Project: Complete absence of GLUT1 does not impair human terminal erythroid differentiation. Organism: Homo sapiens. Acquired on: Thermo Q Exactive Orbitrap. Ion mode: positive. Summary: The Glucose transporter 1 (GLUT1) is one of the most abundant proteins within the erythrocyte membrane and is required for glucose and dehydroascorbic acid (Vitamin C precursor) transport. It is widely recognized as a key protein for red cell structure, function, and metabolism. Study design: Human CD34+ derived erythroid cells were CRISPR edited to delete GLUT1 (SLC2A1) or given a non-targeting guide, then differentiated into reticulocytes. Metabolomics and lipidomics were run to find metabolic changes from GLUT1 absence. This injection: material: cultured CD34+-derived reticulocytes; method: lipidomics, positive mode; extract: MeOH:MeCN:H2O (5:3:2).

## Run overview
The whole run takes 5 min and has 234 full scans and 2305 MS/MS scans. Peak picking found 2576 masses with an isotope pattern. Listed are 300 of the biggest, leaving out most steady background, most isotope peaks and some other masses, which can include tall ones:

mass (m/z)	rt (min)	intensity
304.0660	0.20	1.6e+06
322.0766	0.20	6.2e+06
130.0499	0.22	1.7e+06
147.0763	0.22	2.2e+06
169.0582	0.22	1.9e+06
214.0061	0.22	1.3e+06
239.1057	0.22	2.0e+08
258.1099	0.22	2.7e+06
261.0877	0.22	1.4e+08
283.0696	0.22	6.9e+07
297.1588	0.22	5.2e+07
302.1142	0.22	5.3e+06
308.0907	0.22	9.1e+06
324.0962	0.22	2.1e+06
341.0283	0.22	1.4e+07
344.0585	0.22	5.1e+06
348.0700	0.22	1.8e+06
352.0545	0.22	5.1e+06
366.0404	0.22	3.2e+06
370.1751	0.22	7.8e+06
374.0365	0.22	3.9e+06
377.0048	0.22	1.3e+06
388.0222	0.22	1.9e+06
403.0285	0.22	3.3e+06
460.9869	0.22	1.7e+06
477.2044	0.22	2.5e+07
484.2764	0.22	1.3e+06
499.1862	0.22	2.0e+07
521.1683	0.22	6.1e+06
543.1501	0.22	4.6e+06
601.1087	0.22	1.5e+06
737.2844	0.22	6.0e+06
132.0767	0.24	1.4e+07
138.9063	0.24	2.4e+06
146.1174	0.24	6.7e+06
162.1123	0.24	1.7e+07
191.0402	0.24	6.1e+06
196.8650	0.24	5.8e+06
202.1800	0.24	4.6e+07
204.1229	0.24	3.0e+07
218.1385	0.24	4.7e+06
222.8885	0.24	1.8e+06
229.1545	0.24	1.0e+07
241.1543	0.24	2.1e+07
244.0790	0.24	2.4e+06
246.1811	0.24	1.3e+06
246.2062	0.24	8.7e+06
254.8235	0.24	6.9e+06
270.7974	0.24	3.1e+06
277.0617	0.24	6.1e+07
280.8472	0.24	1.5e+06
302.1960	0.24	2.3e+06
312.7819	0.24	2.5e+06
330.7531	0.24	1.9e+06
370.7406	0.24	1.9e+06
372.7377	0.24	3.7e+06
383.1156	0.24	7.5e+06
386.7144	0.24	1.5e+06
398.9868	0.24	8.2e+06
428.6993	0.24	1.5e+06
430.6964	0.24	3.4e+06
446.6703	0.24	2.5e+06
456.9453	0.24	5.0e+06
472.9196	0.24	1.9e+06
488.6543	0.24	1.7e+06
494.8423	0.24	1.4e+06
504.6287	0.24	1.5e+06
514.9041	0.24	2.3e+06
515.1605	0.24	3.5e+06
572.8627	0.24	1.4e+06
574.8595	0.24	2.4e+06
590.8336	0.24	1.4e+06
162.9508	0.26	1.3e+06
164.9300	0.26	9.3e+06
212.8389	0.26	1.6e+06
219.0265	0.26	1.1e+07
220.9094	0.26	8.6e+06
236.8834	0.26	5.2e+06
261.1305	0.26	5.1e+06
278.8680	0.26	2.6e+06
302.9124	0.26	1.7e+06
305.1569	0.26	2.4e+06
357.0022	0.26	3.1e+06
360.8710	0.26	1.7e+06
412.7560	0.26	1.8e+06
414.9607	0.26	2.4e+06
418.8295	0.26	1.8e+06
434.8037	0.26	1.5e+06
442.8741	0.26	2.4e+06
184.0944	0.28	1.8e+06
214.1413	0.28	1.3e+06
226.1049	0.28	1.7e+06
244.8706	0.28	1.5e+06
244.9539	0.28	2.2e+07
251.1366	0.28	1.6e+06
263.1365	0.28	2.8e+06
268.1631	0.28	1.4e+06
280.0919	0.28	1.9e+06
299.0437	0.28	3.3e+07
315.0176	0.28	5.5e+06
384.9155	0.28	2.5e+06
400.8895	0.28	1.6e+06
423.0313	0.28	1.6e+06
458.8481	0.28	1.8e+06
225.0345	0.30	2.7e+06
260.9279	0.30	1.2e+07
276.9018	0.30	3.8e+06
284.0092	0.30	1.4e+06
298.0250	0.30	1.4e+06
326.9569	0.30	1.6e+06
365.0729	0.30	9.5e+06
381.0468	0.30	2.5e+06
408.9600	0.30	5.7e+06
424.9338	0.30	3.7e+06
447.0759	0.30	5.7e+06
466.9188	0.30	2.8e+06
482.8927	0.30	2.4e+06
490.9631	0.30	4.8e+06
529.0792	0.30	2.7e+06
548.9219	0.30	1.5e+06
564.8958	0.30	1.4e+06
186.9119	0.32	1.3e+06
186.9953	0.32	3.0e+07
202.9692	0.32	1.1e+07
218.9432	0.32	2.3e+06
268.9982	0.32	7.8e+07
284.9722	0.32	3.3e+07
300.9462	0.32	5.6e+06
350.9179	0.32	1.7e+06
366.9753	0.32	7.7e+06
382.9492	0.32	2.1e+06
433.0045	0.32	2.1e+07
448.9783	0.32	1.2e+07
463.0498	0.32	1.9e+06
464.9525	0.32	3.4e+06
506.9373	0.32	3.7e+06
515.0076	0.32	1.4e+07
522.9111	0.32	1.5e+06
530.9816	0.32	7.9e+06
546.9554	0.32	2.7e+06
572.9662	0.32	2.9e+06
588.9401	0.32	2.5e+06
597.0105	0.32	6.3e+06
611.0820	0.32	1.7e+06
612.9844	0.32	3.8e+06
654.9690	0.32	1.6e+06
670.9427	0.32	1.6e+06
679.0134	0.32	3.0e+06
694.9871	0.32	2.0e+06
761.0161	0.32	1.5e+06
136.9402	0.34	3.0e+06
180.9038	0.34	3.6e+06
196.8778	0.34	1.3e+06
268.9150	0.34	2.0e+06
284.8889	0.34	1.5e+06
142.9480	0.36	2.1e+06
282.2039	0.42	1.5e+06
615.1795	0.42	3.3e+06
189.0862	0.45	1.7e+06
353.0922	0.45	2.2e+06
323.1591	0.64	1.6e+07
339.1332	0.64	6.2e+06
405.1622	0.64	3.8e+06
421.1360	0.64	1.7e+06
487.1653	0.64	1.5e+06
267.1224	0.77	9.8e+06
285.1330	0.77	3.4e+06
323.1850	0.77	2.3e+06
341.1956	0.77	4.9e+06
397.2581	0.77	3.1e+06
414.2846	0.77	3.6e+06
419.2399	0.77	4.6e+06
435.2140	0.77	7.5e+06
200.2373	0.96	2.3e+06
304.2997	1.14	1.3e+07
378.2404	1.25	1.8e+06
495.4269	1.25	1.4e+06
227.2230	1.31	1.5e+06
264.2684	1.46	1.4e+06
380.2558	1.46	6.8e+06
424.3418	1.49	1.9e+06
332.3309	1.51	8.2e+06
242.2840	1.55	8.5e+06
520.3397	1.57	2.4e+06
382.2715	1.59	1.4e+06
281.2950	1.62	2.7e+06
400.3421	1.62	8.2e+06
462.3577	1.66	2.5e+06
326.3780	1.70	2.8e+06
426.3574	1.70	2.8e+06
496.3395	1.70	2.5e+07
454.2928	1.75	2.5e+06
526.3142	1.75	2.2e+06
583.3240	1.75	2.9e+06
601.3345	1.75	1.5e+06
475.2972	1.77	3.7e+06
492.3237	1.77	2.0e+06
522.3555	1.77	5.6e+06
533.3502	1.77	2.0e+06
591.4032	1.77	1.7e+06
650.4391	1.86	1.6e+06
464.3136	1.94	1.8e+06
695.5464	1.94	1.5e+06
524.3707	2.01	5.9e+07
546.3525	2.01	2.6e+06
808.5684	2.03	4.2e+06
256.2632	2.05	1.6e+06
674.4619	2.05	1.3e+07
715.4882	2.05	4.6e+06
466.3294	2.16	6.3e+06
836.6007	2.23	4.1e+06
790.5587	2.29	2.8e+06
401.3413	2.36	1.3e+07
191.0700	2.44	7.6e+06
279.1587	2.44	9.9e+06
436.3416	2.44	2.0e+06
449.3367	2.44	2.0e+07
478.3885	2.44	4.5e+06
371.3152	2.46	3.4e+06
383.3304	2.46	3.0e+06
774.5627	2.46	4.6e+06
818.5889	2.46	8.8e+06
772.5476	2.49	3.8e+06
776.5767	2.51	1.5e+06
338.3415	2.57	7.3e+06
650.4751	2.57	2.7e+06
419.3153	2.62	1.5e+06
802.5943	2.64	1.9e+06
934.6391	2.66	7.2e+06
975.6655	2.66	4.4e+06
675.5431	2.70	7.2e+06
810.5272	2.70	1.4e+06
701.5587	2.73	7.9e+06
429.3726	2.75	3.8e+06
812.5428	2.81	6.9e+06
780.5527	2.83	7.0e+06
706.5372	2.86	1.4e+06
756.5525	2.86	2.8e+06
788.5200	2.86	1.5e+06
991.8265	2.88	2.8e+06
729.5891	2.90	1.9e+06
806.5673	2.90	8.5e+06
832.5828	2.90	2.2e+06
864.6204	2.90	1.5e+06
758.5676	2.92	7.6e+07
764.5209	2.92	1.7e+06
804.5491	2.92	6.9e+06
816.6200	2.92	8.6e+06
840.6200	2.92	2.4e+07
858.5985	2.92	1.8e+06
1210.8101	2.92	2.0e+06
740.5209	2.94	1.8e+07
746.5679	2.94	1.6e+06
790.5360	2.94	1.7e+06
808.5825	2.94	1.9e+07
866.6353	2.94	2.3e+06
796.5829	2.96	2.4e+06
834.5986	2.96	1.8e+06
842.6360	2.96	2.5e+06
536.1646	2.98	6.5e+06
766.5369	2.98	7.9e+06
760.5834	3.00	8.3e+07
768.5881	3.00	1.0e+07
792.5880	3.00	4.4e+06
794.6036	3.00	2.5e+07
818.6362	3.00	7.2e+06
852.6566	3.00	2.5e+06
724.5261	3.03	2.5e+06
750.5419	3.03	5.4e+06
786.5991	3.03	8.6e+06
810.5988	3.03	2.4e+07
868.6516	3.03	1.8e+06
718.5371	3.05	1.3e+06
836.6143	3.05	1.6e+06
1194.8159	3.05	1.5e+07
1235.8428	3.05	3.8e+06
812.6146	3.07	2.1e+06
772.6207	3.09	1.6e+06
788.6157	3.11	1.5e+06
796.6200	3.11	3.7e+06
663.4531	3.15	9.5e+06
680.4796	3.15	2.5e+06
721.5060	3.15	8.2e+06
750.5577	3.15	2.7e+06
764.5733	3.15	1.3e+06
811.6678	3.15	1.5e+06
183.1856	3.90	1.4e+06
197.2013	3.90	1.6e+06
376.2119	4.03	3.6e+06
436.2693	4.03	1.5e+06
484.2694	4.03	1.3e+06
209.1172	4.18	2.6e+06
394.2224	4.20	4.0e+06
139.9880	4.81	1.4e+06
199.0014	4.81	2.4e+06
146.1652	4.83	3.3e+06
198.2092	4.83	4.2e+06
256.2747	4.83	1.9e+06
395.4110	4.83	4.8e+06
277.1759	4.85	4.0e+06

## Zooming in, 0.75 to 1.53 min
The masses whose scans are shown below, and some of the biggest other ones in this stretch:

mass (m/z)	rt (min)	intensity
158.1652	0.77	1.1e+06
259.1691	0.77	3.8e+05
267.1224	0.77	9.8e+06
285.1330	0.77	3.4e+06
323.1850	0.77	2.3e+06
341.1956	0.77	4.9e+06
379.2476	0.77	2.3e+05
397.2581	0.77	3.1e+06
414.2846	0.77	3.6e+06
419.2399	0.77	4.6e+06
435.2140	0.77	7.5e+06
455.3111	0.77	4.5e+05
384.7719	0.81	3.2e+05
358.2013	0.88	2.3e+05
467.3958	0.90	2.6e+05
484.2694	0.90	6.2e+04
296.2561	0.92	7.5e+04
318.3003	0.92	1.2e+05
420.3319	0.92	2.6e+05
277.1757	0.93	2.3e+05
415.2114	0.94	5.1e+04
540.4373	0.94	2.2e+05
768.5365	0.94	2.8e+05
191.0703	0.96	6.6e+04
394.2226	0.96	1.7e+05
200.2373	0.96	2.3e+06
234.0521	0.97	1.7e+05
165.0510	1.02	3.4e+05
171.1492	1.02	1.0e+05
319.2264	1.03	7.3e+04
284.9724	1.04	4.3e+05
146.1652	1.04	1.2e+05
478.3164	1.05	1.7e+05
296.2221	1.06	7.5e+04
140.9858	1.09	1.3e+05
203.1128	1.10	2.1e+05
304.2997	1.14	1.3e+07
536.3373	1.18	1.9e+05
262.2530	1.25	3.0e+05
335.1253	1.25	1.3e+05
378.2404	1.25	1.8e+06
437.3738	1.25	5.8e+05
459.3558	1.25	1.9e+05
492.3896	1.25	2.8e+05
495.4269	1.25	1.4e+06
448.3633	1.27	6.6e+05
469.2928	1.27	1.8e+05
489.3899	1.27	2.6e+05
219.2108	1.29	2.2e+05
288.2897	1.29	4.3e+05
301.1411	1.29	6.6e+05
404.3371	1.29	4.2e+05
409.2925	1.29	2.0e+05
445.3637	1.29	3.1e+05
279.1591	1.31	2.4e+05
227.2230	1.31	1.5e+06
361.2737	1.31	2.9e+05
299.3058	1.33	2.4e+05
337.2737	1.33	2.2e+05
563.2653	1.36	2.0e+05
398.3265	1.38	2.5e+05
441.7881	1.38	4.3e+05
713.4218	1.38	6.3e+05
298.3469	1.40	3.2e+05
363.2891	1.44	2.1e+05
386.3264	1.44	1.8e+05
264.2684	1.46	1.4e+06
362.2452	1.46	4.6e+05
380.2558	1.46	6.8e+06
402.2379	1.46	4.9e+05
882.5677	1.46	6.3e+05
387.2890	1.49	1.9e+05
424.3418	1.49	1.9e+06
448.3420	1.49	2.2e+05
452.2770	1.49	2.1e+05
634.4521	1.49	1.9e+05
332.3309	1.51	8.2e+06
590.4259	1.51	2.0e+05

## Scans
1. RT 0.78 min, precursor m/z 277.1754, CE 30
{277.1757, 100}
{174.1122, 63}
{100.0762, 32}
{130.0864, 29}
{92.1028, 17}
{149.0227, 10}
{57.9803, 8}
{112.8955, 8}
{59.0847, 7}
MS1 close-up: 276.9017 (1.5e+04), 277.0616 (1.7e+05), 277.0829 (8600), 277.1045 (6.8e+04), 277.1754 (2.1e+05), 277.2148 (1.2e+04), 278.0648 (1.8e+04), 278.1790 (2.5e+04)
Tentative composition C12H25N2O5+. (p = 0.81) The spectrum may be mixed.
Assigned peaks:
  100.0762 = C5H10NO+ loss of C7H15NO4
  130.0864 = C6H12NO2+ loss of C6H13NO3
  174.1122 = C8H16NO3+ loss of C4H9NO2
  277.1757 = precursor

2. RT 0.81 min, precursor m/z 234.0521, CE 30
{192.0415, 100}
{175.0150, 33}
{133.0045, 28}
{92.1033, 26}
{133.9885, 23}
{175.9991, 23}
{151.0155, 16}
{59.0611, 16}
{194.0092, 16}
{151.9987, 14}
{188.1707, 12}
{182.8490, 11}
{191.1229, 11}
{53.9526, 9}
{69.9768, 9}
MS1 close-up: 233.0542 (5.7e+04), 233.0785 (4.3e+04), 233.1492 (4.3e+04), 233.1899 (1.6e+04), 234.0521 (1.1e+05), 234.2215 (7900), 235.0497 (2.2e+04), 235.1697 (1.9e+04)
Neutral losses: C2H2O to 192.0415.

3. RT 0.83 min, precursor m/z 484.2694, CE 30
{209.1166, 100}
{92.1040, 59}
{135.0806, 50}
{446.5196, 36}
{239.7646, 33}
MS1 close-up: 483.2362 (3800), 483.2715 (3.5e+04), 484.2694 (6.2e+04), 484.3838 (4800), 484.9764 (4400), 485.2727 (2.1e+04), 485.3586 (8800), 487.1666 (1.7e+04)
Composition C28H38NO6+; not identified further. A better scan would help confirm this.

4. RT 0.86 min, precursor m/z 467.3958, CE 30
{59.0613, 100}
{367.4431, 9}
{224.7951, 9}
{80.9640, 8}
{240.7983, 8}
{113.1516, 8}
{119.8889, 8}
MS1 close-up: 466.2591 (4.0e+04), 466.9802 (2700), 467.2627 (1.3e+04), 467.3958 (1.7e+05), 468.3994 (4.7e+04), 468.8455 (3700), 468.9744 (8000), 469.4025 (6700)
Ranked ion formulas (unconfirmed): C26H51N4O3+ 0.12.

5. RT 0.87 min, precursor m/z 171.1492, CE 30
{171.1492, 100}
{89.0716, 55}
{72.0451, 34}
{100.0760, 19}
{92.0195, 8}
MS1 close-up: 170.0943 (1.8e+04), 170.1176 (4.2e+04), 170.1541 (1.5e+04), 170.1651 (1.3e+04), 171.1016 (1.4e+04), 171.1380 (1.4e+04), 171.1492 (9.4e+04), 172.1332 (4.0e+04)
Likely formula C9H18N2O ([M+H]+, ion C9H19N2O+). (p = 0.80).
Structure candidates for C9H18N2O [M+H]+, most likely first:
  3-Cyclohexyl-1,1-dimethylurea, CN(C)C(=O)NC1CCCCC1 (14%)
  none of these (86%)
Assigned peaks:
  72.0451 = C3H6NO+ loss of C6H13N
  89.0716 = C3H9N2O+ loss of C6H10
  100.0760 = C5H10NO+ loss of C4H9N
  171.1492 = precursor

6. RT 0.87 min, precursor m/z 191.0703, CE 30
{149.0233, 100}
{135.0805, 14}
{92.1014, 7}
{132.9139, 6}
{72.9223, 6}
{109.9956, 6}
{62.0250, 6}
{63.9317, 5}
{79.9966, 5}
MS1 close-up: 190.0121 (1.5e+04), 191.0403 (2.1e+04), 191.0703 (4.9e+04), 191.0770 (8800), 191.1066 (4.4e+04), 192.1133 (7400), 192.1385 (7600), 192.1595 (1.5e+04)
Tentative composition C11H11O3+. A better scan would help confirm this. (p = 0.87) The spectrum may be mixed.
Structure candidates for C11H10O3 [M+H]+, most likely first:
  2-methyl-4-oxo-2,3-dihydrochromene-6-carbaldehyde, CC1CC(=O)c2cc(C=O)ccc2O1 (21%)
  4-phenyl-2,3,5-trioxatricyclo[4.2.0.01,4]octane, c1ccc(C23OOC24CCC4O3)cc1 (5%)
  none of these (74%)
Assigned peaks:
  135.0805 = C9H11O+ loss of C2O2
  149.0233 = C8H5O3+ loss of C3H6

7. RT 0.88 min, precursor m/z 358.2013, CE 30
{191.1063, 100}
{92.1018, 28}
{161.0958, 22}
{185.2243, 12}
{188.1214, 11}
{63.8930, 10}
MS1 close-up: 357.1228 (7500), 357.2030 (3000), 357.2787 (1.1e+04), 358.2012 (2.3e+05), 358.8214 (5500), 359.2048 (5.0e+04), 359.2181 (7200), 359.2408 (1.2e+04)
[M+NH4]+ of C21H24O4; probably Bisphenol A diglycidyl ether, CC(C)(c1ccc(OCC2CO2)cc1)c1ccc(OCC2CO2)cc1 or a near isomer. (p = 0.80).
Structure candidates for C21H24O4 [M+NH4]+, most likely first:
  Bisphenol A diglycidyl ether, CC(C)(c1ccc(OCC2CO2)cc1)c1ccc(OCC2CO2)cc1 (22%)
  none of these (78%)
Assigned peaks:
  161.0958 = C11H13O+ loss of C10H15NO3
  191.1063 = C12H15O2+ loss of C9H13NO2

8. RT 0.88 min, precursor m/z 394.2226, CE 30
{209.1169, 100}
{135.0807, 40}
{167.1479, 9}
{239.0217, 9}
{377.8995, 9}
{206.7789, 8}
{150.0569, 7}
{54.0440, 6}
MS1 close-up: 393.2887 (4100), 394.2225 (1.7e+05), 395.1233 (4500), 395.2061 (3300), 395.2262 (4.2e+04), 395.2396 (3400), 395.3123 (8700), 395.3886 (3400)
Likely Bisphenol A bis(2,3-dihydroxypropyl) ether, CC(C)(c1ccc(OCC(O)CO)cc1)c1ccc(OCC(O)CO)cc1 (C21H28O6, [M+NH4]+). (p = 0.84).
Structure candidates for C21H28O6 [M+NH4]+, most likely first:
  Bisphenol A bis(2,3-dihydroxypropyl) ether, CC(C)(c1ccc(OCC(O)CO)cc1)c1ccc(OCC(O)CO)cc1 (84%)
  none of these (16%)
Assigned peaks:
  135.0807 = C9H11O+
  209.1169 = C12H17O3+ (*C(C)(C)c1ccc(OCC(O)CO)cc1)

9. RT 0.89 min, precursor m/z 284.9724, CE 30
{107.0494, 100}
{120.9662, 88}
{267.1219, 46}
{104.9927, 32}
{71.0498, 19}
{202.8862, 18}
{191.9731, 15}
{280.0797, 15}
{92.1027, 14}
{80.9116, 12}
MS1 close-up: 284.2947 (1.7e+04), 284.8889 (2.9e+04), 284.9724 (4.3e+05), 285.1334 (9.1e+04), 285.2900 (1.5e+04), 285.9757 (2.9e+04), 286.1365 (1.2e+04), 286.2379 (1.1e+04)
Likely salt cluster ion: C6H9O6Na3K+. A better scan would help confirm this. (p = 0.92)

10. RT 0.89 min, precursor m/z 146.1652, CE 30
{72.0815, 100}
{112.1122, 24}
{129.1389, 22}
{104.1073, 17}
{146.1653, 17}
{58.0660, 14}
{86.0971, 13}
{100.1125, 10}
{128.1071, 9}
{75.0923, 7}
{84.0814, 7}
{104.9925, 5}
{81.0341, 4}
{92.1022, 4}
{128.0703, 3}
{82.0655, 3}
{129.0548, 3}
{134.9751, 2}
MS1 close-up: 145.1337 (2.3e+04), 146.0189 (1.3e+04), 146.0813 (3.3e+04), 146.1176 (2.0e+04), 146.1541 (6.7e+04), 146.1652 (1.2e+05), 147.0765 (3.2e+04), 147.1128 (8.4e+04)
Tentatively spermidine, NCCCCNCCCN (C7H19N3, [M+H]+). (p = 0.59) The spectrum may be mixed.
Structure candidates for C7H19N3 [M+H]+, most likely first:
  spermidine, NCCCCNCCCN (59%)
  none of these (41%)
Assigned peaks:
  58.0660 = C3H8N+ loss of C4H12N2
  72.0815 = C4H10N+ loss of C3H10N2
  75.0923 = C3H11N2+ loss of C4H9N
  86.0971 = C5H12N+ loss of C2H8N2
  100.1125 = C6H14N+ loss of CH6N2
  129.1389 = C7H17N2+ loss of NH3
  146.1653 = precursor

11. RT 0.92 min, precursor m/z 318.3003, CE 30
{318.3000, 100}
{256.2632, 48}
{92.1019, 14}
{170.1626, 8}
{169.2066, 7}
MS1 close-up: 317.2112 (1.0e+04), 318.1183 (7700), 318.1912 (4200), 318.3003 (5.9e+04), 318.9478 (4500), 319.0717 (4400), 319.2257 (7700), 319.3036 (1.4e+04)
Composition C18H40NO3+; not identified further. (p = 0.93).
Assigned peaks:
  256.2632 = C16H34NO+ loss of C2H6O2
  318.3000 = precursor

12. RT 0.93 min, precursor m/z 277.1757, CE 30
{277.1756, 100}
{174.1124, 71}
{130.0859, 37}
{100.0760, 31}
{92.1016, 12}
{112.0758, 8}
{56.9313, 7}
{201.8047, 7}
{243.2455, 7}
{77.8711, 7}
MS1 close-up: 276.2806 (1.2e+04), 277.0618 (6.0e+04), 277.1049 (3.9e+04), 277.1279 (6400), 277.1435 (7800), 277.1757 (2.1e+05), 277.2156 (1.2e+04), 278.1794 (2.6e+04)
Tentative composition C12H25N2O5+. (p = 0.81).
Assigned peaks:
  100.0760 = C5H10NO+ loss of C7H15NO4
  112.0758 = C6H10NO+ loss of C6H15NO4
  130.0859 = C6H12NO2+ loss of C6H13NO3
  174.1124 = C8H16NO3+ loss of C4H9NO2
  277.1756 = precursor

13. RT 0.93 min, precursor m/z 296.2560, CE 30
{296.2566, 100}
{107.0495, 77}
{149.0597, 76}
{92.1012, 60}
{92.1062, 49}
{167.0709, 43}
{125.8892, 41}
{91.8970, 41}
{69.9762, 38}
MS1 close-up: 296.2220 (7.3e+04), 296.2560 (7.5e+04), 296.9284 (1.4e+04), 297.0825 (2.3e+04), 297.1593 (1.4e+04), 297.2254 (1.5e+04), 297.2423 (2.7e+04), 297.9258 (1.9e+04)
Composition C16H35NNaO2+; not identified further. Another ion of the same compound would help confirm this. Much of the strong signal is not assigned to this ion. The spectrum may be mixed.

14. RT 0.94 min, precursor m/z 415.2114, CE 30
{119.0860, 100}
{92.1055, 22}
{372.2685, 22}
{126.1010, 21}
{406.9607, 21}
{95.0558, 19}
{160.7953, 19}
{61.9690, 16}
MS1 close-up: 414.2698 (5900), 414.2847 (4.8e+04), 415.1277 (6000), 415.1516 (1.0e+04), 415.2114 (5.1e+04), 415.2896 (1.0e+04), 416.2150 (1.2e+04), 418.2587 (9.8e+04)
Tentative composition C24H31O6+. Much of the strong signal is not assigned to this ion.

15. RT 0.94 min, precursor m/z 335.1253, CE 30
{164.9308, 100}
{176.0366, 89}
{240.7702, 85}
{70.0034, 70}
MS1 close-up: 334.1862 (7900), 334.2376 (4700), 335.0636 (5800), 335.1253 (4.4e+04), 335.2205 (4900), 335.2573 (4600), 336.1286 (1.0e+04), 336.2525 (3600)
Tentative composition C19H20NaO4+. Another ion of the same compound would help confirm this. Much of the strong signal is not assigned to this ion.

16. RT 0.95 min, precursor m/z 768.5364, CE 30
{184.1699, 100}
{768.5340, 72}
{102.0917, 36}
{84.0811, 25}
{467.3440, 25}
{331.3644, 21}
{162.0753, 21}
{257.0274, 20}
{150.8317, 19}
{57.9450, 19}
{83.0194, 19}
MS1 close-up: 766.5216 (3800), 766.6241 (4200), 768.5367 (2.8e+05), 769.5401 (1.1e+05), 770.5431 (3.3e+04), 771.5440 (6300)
No annotation.

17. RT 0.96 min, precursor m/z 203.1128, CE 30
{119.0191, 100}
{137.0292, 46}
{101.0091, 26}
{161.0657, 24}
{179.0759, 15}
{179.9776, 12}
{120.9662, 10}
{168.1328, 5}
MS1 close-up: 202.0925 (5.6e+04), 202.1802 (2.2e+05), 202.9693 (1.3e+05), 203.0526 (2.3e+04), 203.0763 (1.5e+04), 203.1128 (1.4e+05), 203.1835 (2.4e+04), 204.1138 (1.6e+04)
Likely magnesium adduct ion: MgC8H19O4+. (p = 0.80) The spectrum may be mixed.

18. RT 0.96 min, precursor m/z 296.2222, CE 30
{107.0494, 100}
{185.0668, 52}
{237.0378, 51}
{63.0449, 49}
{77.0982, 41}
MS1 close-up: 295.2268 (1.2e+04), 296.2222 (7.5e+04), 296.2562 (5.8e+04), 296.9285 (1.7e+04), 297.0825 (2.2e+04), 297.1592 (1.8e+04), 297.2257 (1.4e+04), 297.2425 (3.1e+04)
Tentative composition C17H30NO3+. (p = 0.85).
Assigned peaks:
  63.0449 = C2H7O2+
  107.0494 = C7H7O+ loss of C10H23NO2

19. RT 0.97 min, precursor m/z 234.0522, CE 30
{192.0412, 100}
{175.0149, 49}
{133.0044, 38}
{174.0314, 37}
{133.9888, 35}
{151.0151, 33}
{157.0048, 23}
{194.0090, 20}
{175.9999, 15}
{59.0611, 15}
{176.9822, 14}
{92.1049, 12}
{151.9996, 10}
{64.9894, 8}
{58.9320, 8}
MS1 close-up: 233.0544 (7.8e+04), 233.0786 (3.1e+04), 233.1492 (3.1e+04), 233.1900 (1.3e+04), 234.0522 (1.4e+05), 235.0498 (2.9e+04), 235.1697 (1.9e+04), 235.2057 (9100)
Neutral losses: C2H2O to 192.0412, C2H4O2 to 174.0314.

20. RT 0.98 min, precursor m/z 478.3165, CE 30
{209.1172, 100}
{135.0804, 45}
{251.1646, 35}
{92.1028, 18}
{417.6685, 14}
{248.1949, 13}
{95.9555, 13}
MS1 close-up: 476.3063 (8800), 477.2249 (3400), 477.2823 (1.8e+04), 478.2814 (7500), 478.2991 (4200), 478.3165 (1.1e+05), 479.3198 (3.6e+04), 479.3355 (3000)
Tentatively CC(C)OCC(O)COc1ccc(C(C)(C)c2ccc(OCC(O)COC(C)C)cc2)cc1 (C27H40O6, [M+NH4]+). (p = 0.59). Likely class: Benzene and substituted derivatives.
Structure candidates for C27H40O6 [M+NH4]+, most likely first:
  CC(C)OCC(O)COc1ccc(C(C)(C)c2ccc(OCC(O)COC(C)C)cc2)cc1 (59%)
  none of these (41%)
Assigned peaks:
  135.0804 = C9H11O+
  209.1172 = C12H17O3+
  251.1646 = C15H23O3+

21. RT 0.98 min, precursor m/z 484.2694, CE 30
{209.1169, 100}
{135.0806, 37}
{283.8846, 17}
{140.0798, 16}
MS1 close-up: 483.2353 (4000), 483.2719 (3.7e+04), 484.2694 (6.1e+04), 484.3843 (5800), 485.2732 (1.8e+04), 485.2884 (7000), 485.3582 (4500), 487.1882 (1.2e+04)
Tentative composition C28H38NO6+. Another ion of the same compound would help confirm this. (p = 0.83).
Assigned peaks:
  135.0806 = C9H11O+
  209.1169 = C12H17O3+

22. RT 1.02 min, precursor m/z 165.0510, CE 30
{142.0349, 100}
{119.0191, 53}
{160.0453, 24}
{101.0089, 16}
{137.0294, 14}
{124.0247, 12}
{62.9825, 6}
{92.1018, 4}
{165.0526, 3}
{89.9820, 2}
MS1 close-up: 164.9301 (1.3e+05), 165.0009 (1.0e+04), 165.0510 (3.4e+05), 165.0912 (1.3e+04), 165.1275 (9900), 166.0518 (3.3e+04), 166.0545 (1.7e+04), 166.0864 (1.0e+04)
Likely magnesium adduct ion: MgC6H9N2O2+. (p = 0.94)

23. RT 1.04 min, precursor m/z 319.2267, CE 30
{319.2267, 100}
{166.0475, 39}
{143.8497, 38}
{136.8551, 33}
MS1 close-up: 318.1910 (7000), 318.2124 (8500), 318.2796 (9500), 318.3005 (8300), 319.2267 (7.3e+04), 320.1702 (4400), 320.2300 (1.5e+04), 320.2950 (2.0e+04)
Tentative composition C20H31O3+. Much of the strong signal is not assigned to this ion.

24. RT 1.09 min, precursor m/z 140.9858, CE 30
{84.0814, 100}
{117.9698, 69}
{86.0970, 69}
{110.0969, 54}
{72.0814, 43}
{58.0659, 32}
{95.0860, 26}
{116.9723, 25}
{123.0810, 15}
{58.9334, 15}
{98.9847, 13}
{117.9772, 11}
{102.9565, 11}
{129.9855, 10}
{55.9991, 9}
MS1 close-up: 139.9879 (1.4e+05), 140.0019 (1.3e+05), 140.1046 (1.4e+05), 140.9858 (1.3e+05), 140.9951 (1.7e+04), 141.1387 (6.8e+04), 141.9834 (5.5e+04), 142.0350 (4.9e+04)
Unassigned. The spectrum may be mixed.

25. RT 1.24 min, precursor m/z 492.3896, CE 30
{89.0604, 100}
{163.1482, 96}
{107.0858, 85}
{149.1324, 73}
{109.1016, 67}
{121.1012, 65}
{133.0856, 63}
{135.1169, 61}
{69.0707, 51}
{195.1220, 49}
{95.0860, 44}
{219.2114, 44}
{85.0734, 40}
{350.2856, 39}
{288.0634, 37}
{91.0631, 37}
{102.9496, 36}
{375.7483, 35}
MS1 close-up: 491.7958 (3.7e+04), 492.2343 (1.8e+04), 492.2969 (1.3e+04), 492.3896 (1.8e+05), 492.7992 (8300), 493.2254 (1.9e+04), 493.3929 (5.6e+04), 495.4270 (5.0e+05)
Composition C26H54NO7+; not identified further. (p = 0.93).
Assigned peaks:
  69.0707 = C5H9+
  95.0860 = C7H11+
  107.0858 = C8H11+
  109.1016 = C8H13+
  121.1012 = C9H13+
  135.1169 = C10H15+
  149.1324 = C11H17+
  163.1482 = C12H19+
  219.2114 = C16H27+

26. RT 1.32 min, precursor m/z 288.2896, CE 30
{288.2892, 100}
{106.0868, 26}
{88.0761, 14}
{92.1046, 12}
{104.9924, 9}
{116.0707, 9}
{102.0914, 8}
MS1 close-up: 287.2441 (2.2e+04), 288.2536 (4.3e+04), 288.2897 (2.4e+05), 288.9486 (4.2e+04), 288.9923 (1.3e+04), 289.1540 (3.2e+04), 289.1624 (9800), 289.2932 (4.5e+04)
Composition C17H38NO2+; not identified further. (p = 0.98)

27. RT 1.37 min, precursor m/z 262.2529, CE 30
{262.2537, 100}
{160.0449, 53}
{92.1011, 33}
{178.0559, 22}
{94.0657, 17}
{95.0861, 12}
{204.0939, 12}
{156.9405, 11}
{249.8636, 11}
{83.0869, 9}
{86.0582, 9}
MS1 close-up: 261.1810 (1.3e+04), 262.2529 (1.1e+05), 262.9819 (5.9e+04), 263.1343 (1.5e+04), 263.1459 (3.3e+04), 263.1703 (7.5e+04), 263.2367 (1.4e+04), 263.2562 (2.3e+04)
Composition C18H32N+; not identified further. A better scan would help confirm this. Much of the strong signal is not assigned to this ion.

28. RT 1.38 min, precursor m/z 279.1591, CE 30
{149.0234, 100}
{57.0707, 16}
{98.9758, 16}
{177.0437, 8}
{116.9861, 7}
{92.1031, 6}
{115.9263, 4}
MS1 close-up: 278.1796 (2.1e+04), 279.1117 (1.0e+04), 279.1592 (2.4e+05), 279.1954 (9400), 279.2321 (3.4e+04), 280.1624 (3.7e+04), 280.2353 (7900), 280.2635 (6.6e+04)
Tentatively MEHP, CCCCC(CC)COC(=O)c1ccccc1C(=O)O (C16H22O4, [M+H]+). (p = 0.55). Likely class: Benzene and substituted derivatives.
Structure candidates for C16H22O4 [M+H]+, most likely first:
  MEHP, CCCCC(CC)COC(=O)c1ccccc1C(=O)O (55%)
  Dibutyl phthalate, CCCCOC(=O)c1ccccc1C(=O)OCCCC (8%)
  Octyl hydrogen phthalate, CCCCCCCCOC(=O)c1ccccc1C(=O)O (6%)
  Diisobutyl phthalate, CC(C)COC(=O)c1ccccc1C(=O)OCC(C)C (4%)
  none of these (27%)
Assigned peaks:
  57.0707 = C4H9+
  149.0234 = C8H5O3+ loss of C8H18O

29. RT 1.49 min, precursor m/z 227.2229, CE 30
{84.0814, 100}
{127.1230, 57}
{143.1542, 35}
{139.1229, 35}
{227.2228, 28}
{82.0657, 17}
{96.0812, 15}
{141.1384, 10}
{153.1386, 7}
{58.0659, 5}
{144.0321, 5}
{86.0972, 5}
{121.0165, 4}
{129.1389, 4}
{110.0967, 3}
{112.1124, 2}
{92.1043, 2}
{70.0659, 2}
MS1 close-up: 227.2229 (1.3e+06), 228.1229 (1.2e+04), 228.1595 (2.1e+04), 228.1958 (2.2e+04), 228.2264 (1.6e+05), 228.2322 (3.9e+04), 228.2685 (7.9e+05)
Likely formula C12H26N4 ([M+H]+, ion C12H27N4+). (p = 0.99).
Structure candidates for C12H26N4 [M+H]+, most likely first:
  1,5,9,13-tetrazacyclohexadec-13-ene, C1=NCCCNCCCNCCCNCC1 (28%)
  2-[4-(1,3-diazinan-2-yl)butyl]-1,3-diazinane, C1CNC(CCCCC2NCCCN2)NC1 (6%)
  1,4,8,11-tetrazabicyclo[6.6.2]hexadecane, C1CNCCN2CCCNCCN(C1)CC2 (5%)
  1-[4-(1,3-diazinan-2-yl)butyl]-1,3-diazinane, C1CNC(CCCCN2CCCNC2)NC1 (3%)
  none of these (58%)
Assigned peaks:
  58.0659 = C3H8N+ loss of C9H19N3
  82.0657 = C5H8N+ loss of C7H19N3
  84.0814 = C5H10N+ loss of C7H17N3
  86.0972 = C5H12N+ loss of C7H15N3
  96.0812 = C6H10N+ loss of C6H17N3
  127.1230 = C7H15N2+ loss of C5H12N2
  139.1229 = C8H15N2+ loss of C4H12N2
  141.1384 = C8H17N2+ loss of C4H10N2
  143.1542 = C8H19N2+ loss of C4H8N2
  153.1386 = C9H17N2+ loss of C3H10N2
  227.2228 = precursor

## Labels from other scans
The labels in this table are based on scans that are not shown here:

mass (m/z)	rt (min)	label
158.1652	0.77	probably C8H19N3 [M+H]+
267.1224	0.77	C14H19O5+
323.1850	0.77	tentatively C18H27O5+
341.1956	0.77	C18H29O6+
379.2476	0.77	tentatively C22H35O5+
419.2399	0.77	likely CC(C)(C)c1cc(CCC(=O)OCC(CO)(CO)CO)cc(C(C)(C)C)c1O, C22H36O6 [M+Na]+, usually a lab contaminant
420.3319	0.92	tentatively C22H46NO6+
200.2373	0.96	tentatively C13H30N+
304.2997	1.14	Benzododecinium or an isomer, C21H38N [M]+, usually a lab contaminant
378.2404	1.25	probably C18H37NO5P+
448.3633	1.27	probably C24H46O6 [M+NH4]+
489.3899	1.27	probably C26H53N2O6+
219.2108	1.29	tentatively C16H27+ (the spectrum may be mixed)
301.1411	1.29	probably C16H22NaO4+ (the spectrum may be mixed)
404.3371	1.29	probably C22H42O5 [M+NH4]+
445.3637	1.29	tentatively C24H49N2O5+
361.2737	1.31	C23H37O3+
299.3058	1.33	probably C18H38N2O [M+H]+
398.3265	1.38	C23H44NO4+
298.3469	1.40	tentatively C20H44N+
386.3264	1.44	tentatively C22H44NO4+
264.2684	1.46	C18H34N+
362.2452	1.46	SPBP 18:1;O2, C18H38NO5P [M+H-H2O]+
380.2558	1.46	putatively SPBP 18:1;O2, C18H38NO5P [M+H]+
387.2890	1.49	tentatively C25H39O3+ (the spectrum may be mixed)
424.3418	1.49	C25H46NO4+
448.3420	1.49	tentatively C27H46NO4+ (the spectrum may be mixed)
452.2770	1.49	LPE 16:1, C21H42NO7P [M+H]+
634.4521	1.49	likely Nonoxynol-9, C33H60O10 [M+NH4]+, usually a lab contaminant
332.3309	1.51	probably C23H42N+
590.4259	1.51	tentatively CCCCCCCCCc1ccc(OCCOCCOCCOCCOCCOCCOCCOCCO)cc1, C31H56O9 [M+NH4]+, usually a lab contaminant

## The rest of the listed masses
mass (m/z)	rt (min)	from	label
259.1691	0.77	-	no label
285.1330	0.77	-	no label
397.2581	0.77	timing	probably [M+H]+ of the molecule that gives 419.2399 (C22H36O6), usually a lab contaminant
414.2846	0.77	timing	probably [M+NH4]+ of the molecule that gives 419.2399 (C22H36O6), usually a lab contaminant
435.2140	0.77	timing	probably [M+K]+ of the molecule that gives 419.2399 (C22H36O6), usually a lab contaminant
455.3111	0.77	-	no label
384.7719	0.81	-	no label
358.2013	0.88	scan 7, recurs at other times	likely Bisphenol A diglycidyl ether or an isomer, C21H24O4 [M+NH4]+, usually a lab contaminant (perhaps background, or a peak's tail)
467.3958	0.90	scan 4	no label
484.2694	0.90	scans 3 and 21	probably C28H38NO6+
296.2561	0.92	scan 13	probably C16H35NNaO2+ (the spectrum may be mixed)
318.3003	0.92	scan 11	C18H40NO3+
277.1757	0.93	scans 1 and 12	tentatively C12H25N2O5+ (the spectrum may be mixed)
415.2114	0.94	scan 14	tentatively C24H31O6+ (the spectrum may be mixed)
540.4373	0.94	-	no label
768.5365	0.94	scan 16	no label
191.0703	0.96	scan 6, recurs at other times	tentatively C11H11O3+ (the spectrum may be mixed) (perhaps background, or a peak's tail)
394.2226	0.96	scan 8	likely Bisphenol A bis(2,3-dihydroxypropyl) ether, C21H28O6 [M+NH4]+, usually a lab contaminant
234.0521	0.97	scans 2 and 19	no label
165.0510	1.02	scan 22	probably a magnesium adduct ion
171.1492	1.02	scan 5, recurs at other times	probably C9H18N2O [M+H]+ (perhaps background, or a peak's tail)
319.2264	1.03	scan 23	tentatively C20H31O3+ (the spectrum may be mixed)
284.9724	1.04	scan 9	probably a salt cluster ion
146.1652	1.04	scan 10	tentatively spermidine, C7H19N3 [M+H]+ (the spectrum may be mixed)
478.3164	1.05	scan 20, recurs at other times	tentatively CC(C)OCC(O)COc1ccc(C(C)(C)c2ccc(OCC(O)COC(C)C)cc2)cc1, C27H40O6 [M+NH4]+, usually a lab contaminant (perhaps background, or a peak's tail)
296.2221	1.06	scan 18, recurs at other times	tentatively C17H30NO3+ (perhaps background, or a peak's tail)
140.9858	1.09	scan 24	no label
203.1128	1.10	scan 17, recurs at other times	probably a magnesium adduct ion (perhaps background, or a peak's tail)
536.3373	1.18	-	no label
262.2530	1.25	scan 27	probably C18H32N+ (the spectrum may be mixed)
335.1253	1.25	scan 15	tentatively C19H20NaO4+ (the spectrum may be mixed)
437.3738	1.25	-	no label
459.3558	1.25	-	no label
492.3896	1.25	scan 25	C26H54NO7+
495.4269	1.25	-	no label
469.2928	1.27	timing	probably [M+K]+ of the molecule that gives 448.3633 (C24H46O6)
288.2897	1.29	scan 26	C17H38NO2+
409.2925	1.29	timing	probably [M+Na]+ of the molecule that gives 404.3371 (C22H42O5)
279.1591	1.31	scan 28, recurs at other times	tentatively MEHP, C16H22O4 [M+H]+, usually a lab contaminant (perhaps background, or a peak's tail)
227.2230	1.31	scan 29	probably C12H26N4 [M+H]+
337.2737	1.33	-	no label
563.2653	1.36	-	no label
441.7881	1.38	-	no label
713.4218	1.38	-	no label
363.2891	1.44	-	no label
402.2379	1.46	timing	probably [M+Na]+ of the molecule that gives 380.2558 (putatively SPBP 18:1;O2)
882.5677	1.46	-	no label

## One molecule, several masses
- At 0.77 min, 4 masses probably come from one molecule, likely CC(C)(C)c1cc(CCC(=O)OCC(CO)(CO)CO)cc(C(C)(C)C)c1O (C22H36O6), usually a lab contaminant: 419.2399 [M+Na]+, 397.2581 [M+H]+, 414.2846 [M+NH4]+ and 435.2140 [M+K]+.
- At 1.27 min, 2 masses probably come from one molecule, C24H46O6: 448.3633 [M+NH4]+ and 469.2928 [M+K]+.
- At 1.29 min, 2 masses probably come from one molecule, C22H42O5: 404.3371 [M+NH4]+ and 409.2925 [M+Na]+.
- At 1.46 min, 2 masses probably come from one molecule, putatively SPBP 18:1;O2 (C18H38NO5P): 380.2558 [M+H]+ and 402.2379 [M+Na]+.